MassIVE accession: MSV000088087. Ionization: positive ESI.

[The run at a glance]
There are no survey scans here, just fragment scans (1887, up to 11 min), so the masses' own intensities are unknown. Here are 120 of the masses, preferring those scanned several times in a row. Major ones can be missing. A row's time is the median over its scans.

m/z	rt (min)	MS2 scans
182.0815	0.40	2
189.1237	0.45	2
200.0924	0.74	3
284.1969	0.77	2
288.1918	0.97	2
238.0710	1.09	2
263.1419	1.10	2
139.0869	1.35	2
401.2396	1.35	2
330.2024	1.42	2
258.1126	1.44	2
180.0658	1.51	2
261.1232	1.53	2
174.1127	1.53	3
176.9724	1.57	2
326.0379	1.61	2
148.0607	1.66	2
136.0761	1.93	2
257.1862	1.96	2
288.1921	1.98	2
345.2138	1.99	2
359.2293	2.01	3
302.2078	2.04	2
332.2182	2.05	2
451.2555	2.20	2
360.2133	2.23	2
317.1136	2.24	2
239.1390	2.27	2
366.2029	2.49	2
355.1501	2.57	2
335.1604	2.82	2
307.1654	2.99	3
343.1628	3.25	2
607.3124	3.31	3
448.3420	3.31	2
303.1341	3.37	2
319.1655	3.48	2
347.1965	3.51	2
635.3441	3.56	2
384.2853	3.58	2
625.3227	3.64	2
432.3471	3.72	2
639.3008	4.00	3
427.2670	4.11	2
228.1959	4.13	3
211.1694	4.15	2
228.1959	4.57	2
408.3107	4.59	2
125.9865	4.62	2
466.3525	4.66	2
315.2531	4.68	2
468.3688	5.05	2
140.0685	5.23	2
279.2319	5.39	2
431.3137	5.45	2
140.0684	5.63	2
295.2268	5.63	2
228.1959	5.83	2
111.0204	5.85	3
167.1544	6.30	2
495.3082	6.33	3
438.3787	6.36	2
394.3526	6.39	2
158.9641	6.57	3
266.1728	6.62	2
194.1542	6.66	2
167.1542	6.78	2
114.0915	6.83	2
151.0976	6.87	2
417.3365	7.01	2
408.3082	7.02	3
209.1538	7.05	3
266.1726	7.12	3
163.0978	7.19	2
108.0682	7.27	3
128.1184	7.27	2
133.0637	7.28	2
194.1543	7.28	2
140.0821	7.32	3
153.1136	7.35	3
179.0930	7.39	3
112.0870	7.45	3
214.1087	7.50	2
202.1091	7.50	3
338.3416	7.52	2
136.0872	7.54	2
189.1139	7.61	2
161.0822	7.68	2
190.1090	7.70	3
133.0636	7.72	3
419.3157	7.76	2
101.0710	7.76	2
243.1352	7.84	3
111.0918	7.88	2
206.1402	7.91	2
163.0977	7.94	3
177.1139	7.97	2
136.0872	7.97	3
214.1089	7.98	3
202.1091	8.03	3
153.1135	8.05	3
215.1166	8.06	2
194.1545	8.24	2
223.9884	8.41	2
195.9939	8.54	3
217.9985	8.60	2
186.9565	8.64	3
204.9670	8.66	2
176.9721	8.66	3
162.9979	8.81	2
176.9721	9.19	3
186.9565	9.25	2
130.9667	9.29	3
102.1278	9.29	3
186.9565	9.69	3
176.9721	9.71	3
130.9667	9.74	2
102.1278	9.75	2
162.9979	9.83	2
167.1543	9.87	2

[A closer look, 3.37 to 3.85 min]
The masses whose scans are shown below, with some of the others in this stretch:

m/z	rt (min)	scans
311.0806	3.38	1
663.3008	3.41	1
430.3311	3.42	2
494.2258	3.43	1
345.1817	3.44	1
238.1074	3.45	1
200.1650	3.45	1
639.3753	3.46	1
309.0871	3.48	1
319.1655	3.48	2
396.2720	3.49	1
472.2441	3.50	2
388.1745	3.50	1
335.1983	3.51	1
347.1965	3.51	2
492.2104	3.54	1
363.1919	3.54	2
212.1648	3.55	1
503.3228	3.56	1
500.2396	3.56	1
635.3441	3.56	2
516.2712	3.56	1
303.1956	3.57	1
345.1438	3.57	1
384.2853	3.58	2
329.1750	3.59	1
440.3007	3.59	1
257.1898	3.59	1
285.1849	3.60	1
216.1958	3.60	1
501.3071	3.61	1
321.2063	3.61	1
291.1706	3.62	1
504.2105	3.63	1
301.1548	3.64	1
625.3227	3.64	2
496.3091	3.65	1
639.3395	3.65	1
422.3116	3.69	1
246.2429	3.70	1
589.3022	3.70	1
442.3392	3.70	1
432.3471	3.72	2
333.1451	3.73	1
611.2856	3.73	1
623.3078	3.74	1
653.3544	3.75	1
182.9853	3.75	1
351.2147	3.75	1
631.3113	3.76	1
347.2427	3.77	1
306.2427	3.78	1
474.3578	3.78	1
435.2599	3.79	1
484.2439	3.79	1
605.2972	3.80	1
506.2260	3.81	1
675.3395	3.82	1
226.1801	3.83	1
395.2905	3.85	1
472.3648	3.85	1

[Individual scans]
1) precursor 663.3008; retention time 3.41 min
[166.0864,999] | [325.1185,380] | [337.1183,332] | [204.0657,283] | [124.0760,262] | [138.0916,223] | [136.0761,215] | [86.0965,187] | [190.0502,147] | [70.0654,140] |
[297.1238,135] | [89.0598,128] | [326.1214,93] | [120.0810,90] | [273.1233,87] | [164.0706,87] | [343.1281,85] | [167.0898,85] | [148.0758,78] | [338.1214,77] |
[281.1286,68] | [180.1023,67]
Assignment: C35H43N4O9+; most likely C35H42N4O9 as [M+H]+. No structure assigned.
Candidates for C35H42N4O9 [M+H]+, with the chance of each:
COC(=O)C1C(=O)c2c([nH]c(Cc3[nH]c(C=O)c(C)c3CCO)c2C)C1c1[nH]c(CC2NC(=O)C(CCO)=C2C)c(C)c1CCC(=O)O (in silico) (0.13)
CC(=O)CCc1c(C2c3[nH]c(Cc4[nH]c(C=O)c(C)c4CCO)c(C)c3C(=O)C2C(=O)O)[nH]c(CC2NC(=O)C(C(O)CO)=C2C)c1C (0.03)
not listed (0.84)
Peak formulas, by exact mass:
70.0654 = C4H8N+
86.0965 = C5H12N+
120.0810 = C8H10N+
124.0760 = C7H10NO+
136.0761 = C8H10NO+
138.0916 = C8H12NO+
148.0758 = C9H10NO+
164.0706 = C9H10NO2+
166.0864 = C9H12NO2+
180.1023 = C10H14NO2+
190.0502 = C10H8NO3+
204.0657 = C11H10NO3+
273.1233 = C15H17N2O3+
281.1286 = C17H17N2O2+
297.1238 = C17H17N2O3+
325.1185 = C18H17N2O4+
337.1183 = C19H17N2O4+

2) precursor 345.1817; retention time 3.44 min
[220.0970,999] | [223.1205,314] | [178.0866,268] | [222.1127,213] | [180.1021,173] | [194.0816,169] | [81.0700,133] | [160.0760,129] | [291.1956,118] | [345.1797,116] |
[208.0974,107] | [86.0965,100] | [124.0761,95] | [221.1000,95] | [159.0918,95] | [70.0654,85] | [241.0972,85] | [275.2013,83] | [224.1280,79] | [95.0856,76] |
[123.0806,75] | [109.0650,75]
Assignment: Best ion formula, uncertain: C19H25N2O4+. The call may need more than this one scan.
Peak formulas, by exact mass:
70.0654 = C4H8N+
81.0700 = C6H9+
86.0965 = C5H12N+
95.0856 = C7H11+
109.0650 = C7H9O+
123.0806 = C8H11O+
124.0761 = C7H10NO+
159.0918 = C10H11N2+
160.0760 = C10H10NO+
178.0866 = C10H12NO2+
180.1021 = C10H14NO2+
194.0816 = C10H12NO3+
208.0974 = C11H14NO3+
220.0970 = C12H14NO3+
222.1127 = C12H16NO3+
223.1205 = C12H17NO3+•
224.1280 = C12H18NO3+
241.0972 = C14H13N2O2+
345.1797 = precursor

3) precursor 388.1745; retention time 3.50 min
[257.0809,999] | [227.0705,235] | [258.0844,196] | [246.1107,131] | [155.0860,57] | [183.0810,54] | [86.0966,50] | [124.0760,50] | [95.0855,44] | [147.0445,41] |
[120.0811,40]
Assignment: C21H26NO6+; most likely C21H22O6 as [M+NH4]+. No structure assigned.
Peak formulas, by exact mass:
95.0855 = C7H11+
147.0445 = C9H7O2+
155.0860 = C12H11+
183.0810 = C13H11O+
227.0705 = C14H11O3+
257.0809 = C15H13O4+

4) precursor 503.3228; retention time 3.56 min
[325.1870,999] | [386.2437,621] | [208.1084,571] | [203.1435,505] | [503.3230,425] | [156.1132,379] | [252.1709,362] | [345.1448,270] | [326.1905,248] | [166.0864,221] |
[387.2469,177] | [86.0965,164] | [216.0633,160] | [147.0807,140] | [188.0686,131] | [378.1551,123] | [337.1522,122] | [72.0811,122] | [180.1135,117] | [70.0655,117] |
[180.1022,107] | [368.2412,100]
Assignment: Best ion formula, uncertain: C27H43N4O5+.
Peak formulas, by exact mass:
70.0655 = C4H8N+
72.0811 = C4H10N+
86.0965 = C5H12N+
147.0807 = C10H11O+
156.1132 = C7H14N3O+
166.0864 = C9H12NO2+
180.1022 = C10H14NO2+
180.1135 = C9H14N3O+
203.1435 = C14H19O+
208.1084 = C10H14N3O2+
252.1709 = C13H22N3O2+
325.1870 = C15H25N4O4+
337.1522 = C15H21N4O5+
345.1448 = C18H21N2O5+
368.2412 = C18H32N4O4+•
386.2437 = C22H32N3O3+
503.3230 = precursor

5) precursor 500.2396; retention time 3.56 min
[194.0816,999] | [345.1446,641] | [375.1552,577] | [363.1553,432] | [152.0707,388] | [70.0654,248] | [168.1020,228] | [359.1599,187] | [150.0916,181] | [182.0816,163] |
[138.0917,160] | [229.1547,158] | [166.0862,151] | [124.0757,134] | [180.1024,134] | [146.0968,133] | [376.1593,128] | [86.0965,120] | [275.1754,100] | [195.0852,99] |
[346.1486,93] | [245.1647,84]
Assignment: Best ion formula, uncertain: C26H34N3O7+. This scan alone may not settle the call.
Peak formulas, by exact mass:
70.0654 = C4H8N+
86.0965 = C5H12N+
124.0757 = C7H10NO+
138.0917 = C8H12NO+
146.0968 = C10H12N+
150.0916 = C9H12NO+
152.0707 = C8H10NO2+
166.0862 = C9H12NO2+
168.1020 = C9H14NO2+
180.1024 = C10H14NO2+
182.0816 = C9H12NO3+
194.0816 = C10H12NO3+
229.1547 = C11H21N2O3+
245.1647 = C15H21N2O+
275.1754 = C16H23N2O2+
345.1446 = C18H21N2O5+
359.1599 = C19H23N2O5+
363.1553 = C18H23N2O6+
375.1552 = C19H23N2O6+

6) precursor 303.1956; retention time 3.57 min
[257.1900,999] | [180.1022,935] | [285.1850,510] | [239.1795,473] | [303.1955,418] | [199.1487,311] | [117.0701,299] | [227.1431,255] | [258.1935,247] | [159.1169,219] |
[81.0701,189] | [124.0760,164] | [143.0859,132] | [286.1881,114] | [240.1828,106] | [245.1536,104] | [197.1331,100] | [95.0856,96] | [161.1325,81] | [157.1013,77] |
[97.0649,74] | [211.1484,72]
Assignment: The ion is C19H27O3+.
Peak formulas, by exact mass:
81.0701 = C6H9+
95.0856 = C7H11+
97.0649 = C6H9O+
117.0701 = C9H9+
143.0859 = C11H11+
157.1013 = C12H13+
159.1169 = C12H15+
161.1325 = C12H17+
197.1331 = C15H17+
199.1487 = C15H19+
211.1484 = C16H19+ (C3H8O3 lost)
227.1431 = C16H19O+ (C3H8O2 lost)
239.1795 = C18H23+ (CH2O2 + H2O lost)
245.1536 = C16H21O2+ (C3H6O lost)
257.1900 = C18H25O+ (CH2O2 lost)
285.1850 = C19H25O2+ (H2O lost)
303.1955 = precursor

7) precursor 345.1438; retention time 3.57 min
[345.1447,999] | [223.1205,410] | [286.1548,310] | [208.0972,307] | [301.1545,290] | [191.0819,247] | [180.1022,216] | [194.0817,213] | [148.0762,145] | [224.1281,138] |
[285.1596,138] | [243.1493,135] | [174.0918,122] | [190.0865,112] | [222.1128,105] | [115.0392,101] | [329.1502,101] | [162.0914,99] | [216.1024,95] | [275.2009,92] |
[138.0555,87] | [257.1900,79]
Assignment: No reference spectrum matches. No confident formula. Precursor loses CO2 to 301.1545, C5H7NO3 to 216.1024. Fragments with one fitting formula: 138.0555 C7H8NO2+, 115.0392 C5H7O3+.

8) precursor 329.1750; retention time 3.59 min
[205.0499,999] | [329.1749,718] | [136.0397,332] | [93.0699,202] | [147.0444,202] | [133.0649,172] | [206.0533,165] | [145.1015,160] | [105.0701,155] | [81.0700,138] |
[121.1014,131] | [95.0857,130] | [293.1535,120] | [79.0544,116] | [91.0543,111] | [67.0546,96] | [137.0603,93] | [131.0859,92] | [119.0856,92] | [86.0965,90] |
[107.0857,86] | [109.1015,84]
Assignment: The ion is C20H25O4+.
Peak formulas, by exact mass:
67.0546 = C5H7+
79.0544 = C6H7+
81.0700 = C6H9+
91.0543 = C7H7+
93.0699 = C7H9+
95.0857 = C7H11+
105.0701 = C8H9+
107.0857 = C8H11+
109.1015 = C8H13+
119.0856 = C9H11+
121.1014 = C9H13+
131.0859 = C10H11+
133.0649 = C9H9O+
137.0603 = C8H9O2+
145.1015 = C11H13+
147.0444 = C9H7O2+
205.0499 = C11H9O4+
293.1535 = C20H21O2+ (2 H2O lost)
329.1749 = precursor

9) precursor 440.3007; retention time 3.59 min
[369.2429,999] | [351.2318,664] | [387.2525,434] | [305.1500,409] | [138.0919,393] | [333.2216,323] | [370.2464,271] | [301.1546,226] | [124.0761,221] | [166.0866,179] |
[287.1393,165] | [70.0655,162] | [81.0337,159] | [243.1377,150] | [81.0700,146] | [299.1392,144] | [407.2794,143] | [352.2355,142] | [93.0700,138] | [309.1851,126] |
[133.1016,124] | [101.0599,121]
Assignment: The ion is C24H42NO6+. Class: Steroids and steroid derivatives.
Peak formulas, by exact mass:
81.0337 = C5H5O+
81.0700 = C6H9+
93.0700 = C7H9+
101.0599 = C5H9O2+
133.1016 = C10H13+
166.0866 = C9H12NO2+
309.1851 = C21H25O2+
351.2318 = C24H31O2+
369.2429 = C24H33O3+
387.2525 = C24H35O4+ (2 H2O + NH3 lost)

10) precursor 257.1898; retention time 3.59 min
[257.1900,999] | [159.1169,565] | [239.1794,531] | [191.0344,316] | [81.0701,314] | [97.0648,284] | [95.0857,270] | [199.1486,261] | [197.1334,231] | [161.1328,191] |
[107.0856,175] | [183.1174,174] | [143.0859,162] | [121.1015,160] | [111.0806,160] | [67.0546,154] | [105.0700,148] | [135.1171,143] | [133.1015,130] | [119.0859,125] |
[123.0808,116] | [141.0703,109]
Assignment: The ion is C18H25O+.
Peak formulas, by exact mass:
67.0546 = C5H7+
81.0701 = C6H9+
95.0857 = C7H11+
97.0648 = C6H9O+
105.0700 = C8H9+
107.0856 = C8H11+
111.0806 = C7H11O+
119.0859 = C9H11+
121.1015 = C9H13+
123.0808 = C8H11O+
133.1015 = C10H13+
135.1171 = C10H15+
141.0703 = C11H9+
143.0859 = C11H11+
159.1169 = C12H15+ (C6H10O lost)
161.1328 = C12H17+ (C6H8O lost)
183.1174 = C14H15+ (C4H10O lost)
197.1334 = C15H17+ (C3H8O lost)
199.1486 = C15H19+ (C3H6O lost)
239.1794 = C18H23+ (H2O lost)
257.1900 = precursor

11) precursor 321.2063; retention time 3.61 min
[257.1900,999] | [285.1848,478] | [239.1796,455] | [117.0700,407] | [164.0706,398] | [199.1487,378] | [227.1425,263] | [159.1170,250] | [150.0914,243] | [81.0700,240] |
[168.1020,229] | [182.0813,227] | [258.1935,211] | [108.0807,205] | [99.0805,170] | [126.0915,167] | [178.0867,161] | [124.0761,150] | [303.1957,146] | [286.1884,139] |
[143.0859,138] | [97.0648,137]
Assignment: C19H29O4+; most likely C19H28O4 as [M+H]+. No structure assigned.
Peak formulas, by exact mass:
81.0700 = C6H9+
97.0648 = C6H9O+
99.0805 = C6H11O+
117.0700 = C9H9+
143.0859 = C11H11+
159.1170 = C12H15+
199.1487 = C15H19+
227.1425 = C16H19O+
239.1796 = C18H23+
257.1900 = C18H25O+ (CH2O2 + H2O lost)
285.1848 = C19H25O2+ (2 H2O lost)
303.1957 = C19H27O3+ (H2O lost)

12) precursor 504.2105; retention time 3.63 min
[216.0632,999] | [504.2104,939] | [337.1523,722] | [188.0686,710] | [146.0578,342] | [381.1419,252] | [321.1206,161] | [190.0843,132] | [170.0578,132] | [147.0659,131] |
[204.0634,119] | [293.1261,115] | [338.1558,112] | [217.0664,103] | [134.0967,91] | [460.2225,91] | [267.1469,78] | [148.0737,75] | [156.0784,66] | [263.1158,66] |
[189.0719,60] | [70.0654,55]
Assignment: C26H31N3NaO6+; most likely C26H31N3O6 as [M+Na]+. No structure assigned. Another ion of the same compound would help confirm this.
Peak formulas, by exact mass:
70.0654 = C4H8N+
134.0967 = C9H12N+
146.0578 = C7H9NNaO+
147.0659 = C6H11O4+
148.0737 = C7H11NNaO+
156.0784 = C9H11NNa+
170.0578 = C9H9NNaO+
188.0686 = C9H11NNaO2+
190.0843 = C9H13NNaO2+
204.0634 = C9H11NNaO3+
216.0632 = C10H11NNaO3+
263.1158 = C15H16N2NaO+
267.1469 = C15H20N2NaO+
293.1261 = C16H18N2NaO2+
321.1206 = C17H18N2NaO3+
337.1523 = C18H22N2NaO3+
381.1419 = C19H22N2NaO5+
460.2225 = C25H31N3NaO4+ (CO2 lost)
504.2104 = precursor

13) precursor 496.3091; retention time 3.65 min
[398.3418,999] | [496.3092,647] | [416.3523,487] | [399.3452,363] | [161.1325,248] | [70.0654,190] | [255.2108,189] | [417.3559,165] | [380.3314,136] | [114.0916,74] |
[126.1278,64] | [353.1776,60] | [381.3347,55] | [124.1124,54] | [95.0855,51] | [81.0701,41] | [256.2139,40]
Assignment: C27H46NO5S+; most likely C27H45NO5S as [M+H]+. No structure assigned. Class: Steroids and steroid derivatives.
Candidates for C27H45NO5S [M+H]+, with the chance of each:
CC1CCC2(NC1)OC1CC3C4CCC5CC(OS(=O)(=O)O)CCC5(C)C4CCC3(C)C1C2C (in silico) (0.19)
not listed (0.81)
Peak formulas, by exact mass:
70.0654 = C4H8N+
81.0701 = C6H9+
95.0855 = C7H11+
114.0916 = C6H12NO+
124.1124 = C8H14N+
126.1278 = C8H16N+
161.1325 = C12H17+
255.2108 = C19H27+
353.1776 = C19H29O4S+
398.3418 = C27H44NO+ (H2O4S lost)
416.3523 = C27H46NO2+ (SO3 lost)
496.3092 = precursor

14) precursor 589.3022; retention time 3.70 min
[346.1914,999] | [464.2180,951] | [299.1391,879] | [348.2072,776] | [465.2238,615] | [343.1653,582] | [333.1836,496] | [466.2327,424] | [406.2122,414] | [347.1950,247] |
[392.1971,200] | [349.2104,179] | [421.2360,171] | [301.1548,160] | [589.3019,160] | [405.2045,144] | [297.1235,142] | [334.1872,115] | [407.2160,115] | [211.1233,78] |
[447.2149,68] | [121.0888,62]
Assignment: C33H41N4O6+; most likely C33H40N4O6 as [M+H]+. No structure assigned. Class: Tetrapyrroles and derivatives.
Peak formulas, by exact mass:
211.1233 = C14H15N2+
297.1235 = C17H17N2O3+
299.1391 = C17H19N2O3+
301.1548 = C17H21N2O3+
333.1836 = C21H23N3O+•
343.1653 = C19H23N2O4+
346.1914 = C22H24N3O+
348.2072 = C22H26N3O+
392.1971 = C23H26N3O3+
405.2045 = C24H27N3O3+•
406.2122 = C24H28N3O3+
421.2360 = C25H31N3O3+•
464.2180 = C26H30N3O5+
589.3019 = precursor

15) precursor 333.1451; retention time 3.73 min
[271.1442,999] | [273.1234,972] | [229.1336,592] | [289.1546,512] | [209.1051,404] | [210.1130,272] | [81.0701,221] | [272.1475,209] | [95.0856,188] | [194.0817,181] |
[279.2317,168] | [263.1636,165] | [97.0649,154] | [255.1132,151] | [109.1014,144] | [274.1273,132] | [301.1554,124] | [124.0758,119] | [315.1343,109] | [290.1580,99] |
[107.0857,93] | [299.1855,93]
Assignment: C17H21N2O5+; most likely C17H20N2O5 as [M+H]+. No structure assigned.
Candidates for C17H20N2O5 [M+H]+, with the chance of each:
CCC1=C(C)C(=O)NC1=Cc1[nH]c(C(=O)O)c(CCC(=O)O)c1C (0.11)
not listed (0.89)
Peak formulas, by exact mass:
81.0701 = C6H9+
95.0856 = C7H11+
97.0649 = C6H9O+
107.0857 = C8H11+
109.1014 = C8H13+
124.0758 = C7H10NO+
194.0817 = C10H12NO3+
209.1051 = C11H15NO3+•
210.1130 = C11H16NO3+
229.1336 = C14H17N2O+
255.1132 = C15H15N2O2+ (C2H6O3 lost)
271.1442 = C16H19N2O2+ (CH2O3 lost)
273.1234 = C15H17N2O3+ (C2H4O2 lost)
289.1546 = C16H21N2O3+ (CO2 lost)
315.1343 = C17H19N2O4+ (H2O lost)

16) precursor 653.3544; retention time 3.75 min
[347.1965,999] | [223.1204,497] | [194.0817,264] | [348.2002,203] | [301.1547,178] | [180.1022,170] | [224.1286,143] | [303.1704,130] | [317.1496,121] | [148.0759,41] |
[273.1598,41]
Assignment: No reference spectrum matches. Ranked ion formulas (unconfirmed): C35H49N4O8+ 0.10.

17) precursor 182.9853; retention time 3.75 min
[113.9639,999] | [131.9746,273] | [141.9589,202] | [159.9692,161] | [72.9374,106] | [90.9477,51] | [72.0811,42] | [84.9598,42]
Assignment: Reads as inorganic or metal-containing ion.

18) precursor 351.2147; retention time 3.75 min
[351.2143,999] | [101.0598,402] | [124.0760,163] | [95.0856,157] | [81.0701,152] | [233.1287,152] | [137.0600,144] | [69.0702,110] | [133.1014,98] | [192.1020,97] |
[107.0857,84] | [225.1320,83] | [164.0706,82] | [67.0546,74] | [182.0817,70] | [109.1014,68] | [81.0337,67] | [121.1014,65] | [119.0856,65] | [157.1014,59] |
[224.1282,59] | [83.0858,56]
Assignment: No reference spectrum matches. No confident formula. Fragments with one fitting formula: 157.1014 C12H13+, 137.0600 C8H9O2+, 133.1014 C10H13+, 124.0760 C7H10NO+, 121.1014 C9H13+, 119.0856 C9H11+, 109.1014 C8H13+, 107.0857 C8H11+, 101.0598 C5H9O2+, 95.0856 C7H11+, 83.0858 C6H11+, 81.0701 C6H9+, 81.0337 C5H5O+, 69.0702 C5H9+, 67.0546 C5H7+.

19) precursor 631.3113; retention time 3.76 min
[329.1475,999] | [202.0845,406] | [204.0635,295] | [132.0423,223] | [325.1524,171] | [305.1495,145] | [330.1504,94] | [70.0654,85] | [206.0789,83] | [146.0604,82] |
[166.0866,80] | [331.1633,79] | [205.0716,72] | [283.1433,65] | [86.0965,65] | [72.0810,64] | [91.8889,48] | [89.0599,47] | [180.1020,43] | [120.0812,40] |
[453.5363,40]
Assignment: Best ion formula, uncertain: C33H44N4NaO7+.
Candidates for C33H44N4O7 [M+Na]+, with the chance of each:
CCC1=C(C)C(Cc2[nH]c(Cc3[nH]c(CC4NC(=O)C(C)=C4CCO)c(C)c3CCC(=O)O)c(CCC(=O)O)c2C)NC1=O (0.25)
not listed (0.75)
Peak formulas, by exact mass:
70.0654 = C4H8N+
72.0810 = C4H10N+
86.0965 = C5H12N+
120.0812 = C8H10N+
132.0423 = C6H7NNaO+
146.0604 = C9H8NO+
166.0866 = C9H12NO2+
180.1020 = C10H14NO2+
202.0845 = C10H13NNaO2+
204.0635 = C9H11NNaO3+
206.0789 = C9H13NNaO3+
305.1495 = C16H21N2O4+
325.1524 = C17H22N2NaO3+
329.1475 = C16H22N2NaO4+
331.1633 = C16H24N2NaO4+

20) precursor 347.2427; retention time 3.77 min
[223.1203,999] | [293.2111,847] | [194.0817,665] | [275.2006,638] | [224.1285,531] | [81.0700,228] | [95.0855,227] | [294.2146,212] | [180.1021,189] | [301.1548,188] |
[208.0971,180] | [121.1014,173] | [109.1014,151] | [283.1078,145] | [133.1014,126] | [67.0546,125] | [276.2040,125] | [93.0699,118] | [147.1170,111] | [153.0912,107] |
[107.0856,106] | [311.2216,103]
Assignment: The ion is C18H35O6+.

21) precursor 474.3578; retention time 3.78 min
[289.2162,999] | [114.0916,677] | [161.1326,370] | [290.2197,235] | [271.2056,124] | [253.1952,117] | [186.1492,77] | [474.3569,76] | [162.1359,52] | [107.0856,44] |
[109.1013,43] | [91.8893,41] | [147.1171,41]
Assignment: The ion is C29H48NO4+.
Peak formulas, by exact mass:
107.0856 = C8H11+
109.1013 = C8H13+
114.0916 = C6H12NO+
147.1171 = C11H15+
161.1326 = C12H17+
186.1492 = C10H20NO2+
253.1952 = C19H25+
271.2056 = C19H27O+
289.2162 = C19H29O2+
474.3569 = precursor

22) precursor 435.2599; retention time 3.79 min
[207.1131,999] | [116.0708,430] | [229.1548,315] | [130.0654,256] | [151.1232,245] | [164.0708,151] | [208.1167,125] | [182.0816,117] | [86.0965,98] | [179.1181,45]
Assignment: Best ion formula, uncertain: C22H35N4O5+.
Peak formulas, by exact mass:
86.0965 = C5H12N+
116.0708 = C5H10NO2+
130.0654 = C9H8N+
151.1232 = C9H15N2+
164.0708 = C9H10NO2+
179.1181 = C10H15N2O+
182.0816 = C9H12NO3+
207.1131 = C11H15N2O2+
229.1548 = C11H21N2O3+

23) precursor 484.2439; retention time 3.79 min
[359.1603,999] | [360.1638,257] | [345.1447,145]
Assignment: C26H34N3O6+; most likely C26H33N3O6 as [M+H]+. No structure assigned. Class: Tetrapyrroles and derivatives. This scan alone may not settle the call.
Peak formulas, by exact mass:
345.1447 = C18H21N2O5+
359.1603 = C19H23N2O5+

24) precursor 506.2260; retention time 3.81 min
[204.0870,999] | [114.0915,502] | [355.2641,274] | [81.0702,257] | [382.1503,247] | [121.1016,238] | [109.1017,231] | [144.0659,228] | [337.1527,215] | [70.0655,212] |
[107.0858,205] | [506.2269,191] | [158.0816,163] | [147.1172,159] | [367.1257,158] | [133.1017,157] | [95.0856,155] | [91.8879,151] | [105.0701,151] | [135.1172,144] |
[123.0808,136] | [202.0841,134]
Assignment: Comes out with scan 23, and together they fit one molecule, C26H33N3O6, as [M+H]+ there and [M+Na]+ here. From this scan alone: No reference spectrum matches. No confident formula. Fragments with one fitting formula: 158.0816 C7H12NO3+, 147.1172 C11H15+, 144.0659 C6H10NO3+, 135.1172 C10H15+, 133.1017 C10H13+, 123.0808 C8H11O+, 121.1016 C9H13+, 114.0915 C6H12NO+, 109.1017 C8H13+, 107.0858 C8H11+, 105.0701 C8H9+, 95.0856 C7H11+, 81.0702 C6H9+, 70.0655 C4H8N+. Possible markers: 70.0655 (proline immonium).

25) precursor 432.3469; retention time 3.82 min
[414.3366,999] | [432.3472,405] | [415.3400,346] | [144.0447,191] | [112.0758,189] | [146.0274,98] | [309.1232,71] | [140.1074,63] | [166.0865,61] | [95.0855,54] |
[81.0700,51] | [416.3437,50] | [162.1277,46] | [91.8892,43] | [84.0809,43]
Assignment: Tentatively CC1CNC2C(C)C3C(CC4C5CCC6CC(O)CCC6(C)C5CCC43C)OC2(O)C1 or a related isomer (C27H45NO3, [M+H]+). Class: Steroids and steroid derivatives.
Candidates for C27H45NO3 [M+H]+, with the chance of each:
CC1CNC2C(C)C3C(CC4C5CCC6CC(O)CCC6(C)C5CCC43C)OC2(O)C1 (0.35)
CC1CNC2(CC1O)OC1CC3C4CCC5CC(O)CCC5(C)C4CCC3(C)C1C2C (0.06)
Peimine, CC1CCC2N(C1)CC1C3CC4C(CC(O)C5CC(O)CCC54C)C3CCC1C2(C)O (0.03)
not listed (0.56)
Peak formulas, by exact mass:
81.0700 = C6H9+
84.0809 = C5H10N+
95.0855 = C7H11+
112.0758 = C6H10NO+
140.1074 = C8H14NO+
144.0447 = C9H6NO+
162.1277 = C11H16N+
166.0865 = C9H12NO2+
414.3366 = C27H44NO2+ (H2O lost)
432.3472 = precursor

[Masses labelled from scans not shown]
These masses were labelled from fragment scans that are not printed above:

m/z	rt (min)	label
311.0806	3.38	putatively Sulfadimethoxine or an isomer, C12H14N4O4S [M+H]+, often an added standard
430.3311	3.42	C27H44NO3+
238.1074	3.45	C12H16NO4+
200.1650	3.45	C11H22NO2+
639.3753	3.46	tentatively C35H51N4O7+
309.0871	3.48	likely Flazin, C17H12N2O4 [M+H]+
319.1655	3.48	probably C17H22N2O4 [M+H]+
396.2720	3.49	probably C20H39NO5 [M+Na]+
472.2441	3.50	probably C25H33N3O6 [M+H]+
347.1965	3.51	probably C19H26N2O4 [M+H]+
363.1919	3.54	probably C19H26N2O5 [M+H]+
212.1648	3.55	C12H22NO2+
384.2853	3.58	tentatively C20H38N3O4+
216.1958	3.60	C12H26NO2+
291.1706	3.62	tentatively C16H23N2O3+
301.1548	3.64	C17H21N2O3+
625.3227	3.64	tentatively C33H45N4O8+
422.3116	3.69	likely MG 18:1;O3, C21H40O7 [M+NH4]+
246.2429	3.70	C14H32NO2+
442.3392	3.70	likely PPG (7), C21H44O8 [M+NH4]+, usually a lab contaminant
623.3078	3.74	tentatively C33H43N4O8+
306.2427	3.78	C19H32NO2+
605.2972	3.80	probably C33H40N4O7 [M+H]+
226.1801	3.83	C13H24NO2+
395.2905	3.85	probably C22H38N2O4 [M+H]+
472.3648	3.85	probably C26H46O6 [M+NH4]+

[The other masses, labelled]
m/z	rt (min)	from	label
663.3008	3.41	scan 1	probably C35H42N4O9 [M+H]+
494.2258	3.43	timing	probably [M+Na]+ of the molecule that gives 472.2441 (C25H33N3O6)
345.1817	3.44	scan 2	tentatively C19H25N2O4+
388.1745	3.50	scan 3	probably C21H22O6 [M+NH4]+
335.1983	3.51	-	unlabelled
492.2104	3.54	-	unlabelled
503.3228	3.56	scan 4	tentatively C27H43N4O5+
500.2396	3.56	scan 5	tentatively C26H34N3O7+
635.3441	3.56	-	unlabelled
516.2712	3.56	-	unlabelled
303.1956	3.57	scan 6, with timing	probably [M+H-H2O]+ of the molecule that gives 321.2063 (C19H28O4)
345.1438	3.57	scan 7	unlabelled
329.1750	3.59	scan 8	C20H25O4+
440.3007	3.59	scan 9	C24H42NO6+
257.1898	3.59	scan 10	C18H25O+
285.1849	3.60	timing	probably [M+H-2H2O]+ of the molecule that gives 321.2063 (C19H28O4)
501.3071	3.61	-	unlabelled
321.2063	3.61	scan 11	probably C19H28O4 [M+H]+
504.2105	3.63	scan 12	probably C26H31N3O6 [M+Na]+
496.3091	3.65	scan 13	probably C27H45NO5S [M+H]+
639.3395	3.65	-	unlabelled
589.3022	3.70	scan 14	probably C33H40N4O6 [M+H]+
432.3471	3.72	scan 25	tentatively CC1CNC2C(C)C3C(CC4C5CCC6CC(O)CCC6(C)C5CCC43C)OC2(O)C1 or an isomer, C27H45NO3 [M+H]+
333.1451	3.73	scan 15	probably C17H20N2O5 [M+H]+
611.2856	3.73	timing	probably [M+Na]+ of the molecule that gives 589.3022 (C33H40N4O6)
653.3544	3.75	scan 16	unlabelled
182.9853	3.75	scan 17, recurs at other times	probably an inorganic or metal-containing ion (perhaps background, or a peak's tail)
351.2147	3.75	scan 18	unlabelled
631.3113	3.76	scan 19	tentatively C33H44N4NaO7+
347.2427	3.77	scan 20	probably C18H35O6+
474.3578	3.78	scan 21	C29H48NO4+
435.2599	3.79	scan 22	tentatively C22H35N4O5+
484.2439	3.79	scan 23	probably C26H33N3O6 [M+H]+
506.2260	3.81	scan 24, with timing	probably [M+Na]+ of the molecule that gives 484.2439 (C26H33N3O6)
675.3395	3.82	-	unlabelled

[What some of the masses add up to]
- At 3.50 min, 2 masses probably come from one molecule, C25H33N3O6: 472.2441 [M+H]+ and 494.2258 [M+Na]+.
- At 3.61 min, 3 masses probably come from one molecule, C19H28O4: 321.2063 [M+H]+, 303.1956 [M+H-H2O]+ and 285.1849 [M+H-2H2O]+.
- At 3.70 min, 2 masses probably come from one molecule, C33H40N4O6: 589.3022 [M+H]+ and 611.2856 [M+Na]+.
- At 3.79 min, 2 masses probably come from one molecule, C26H33N3O6: 484.2439 [M+H]+ and 506.2260 [M+Na]+.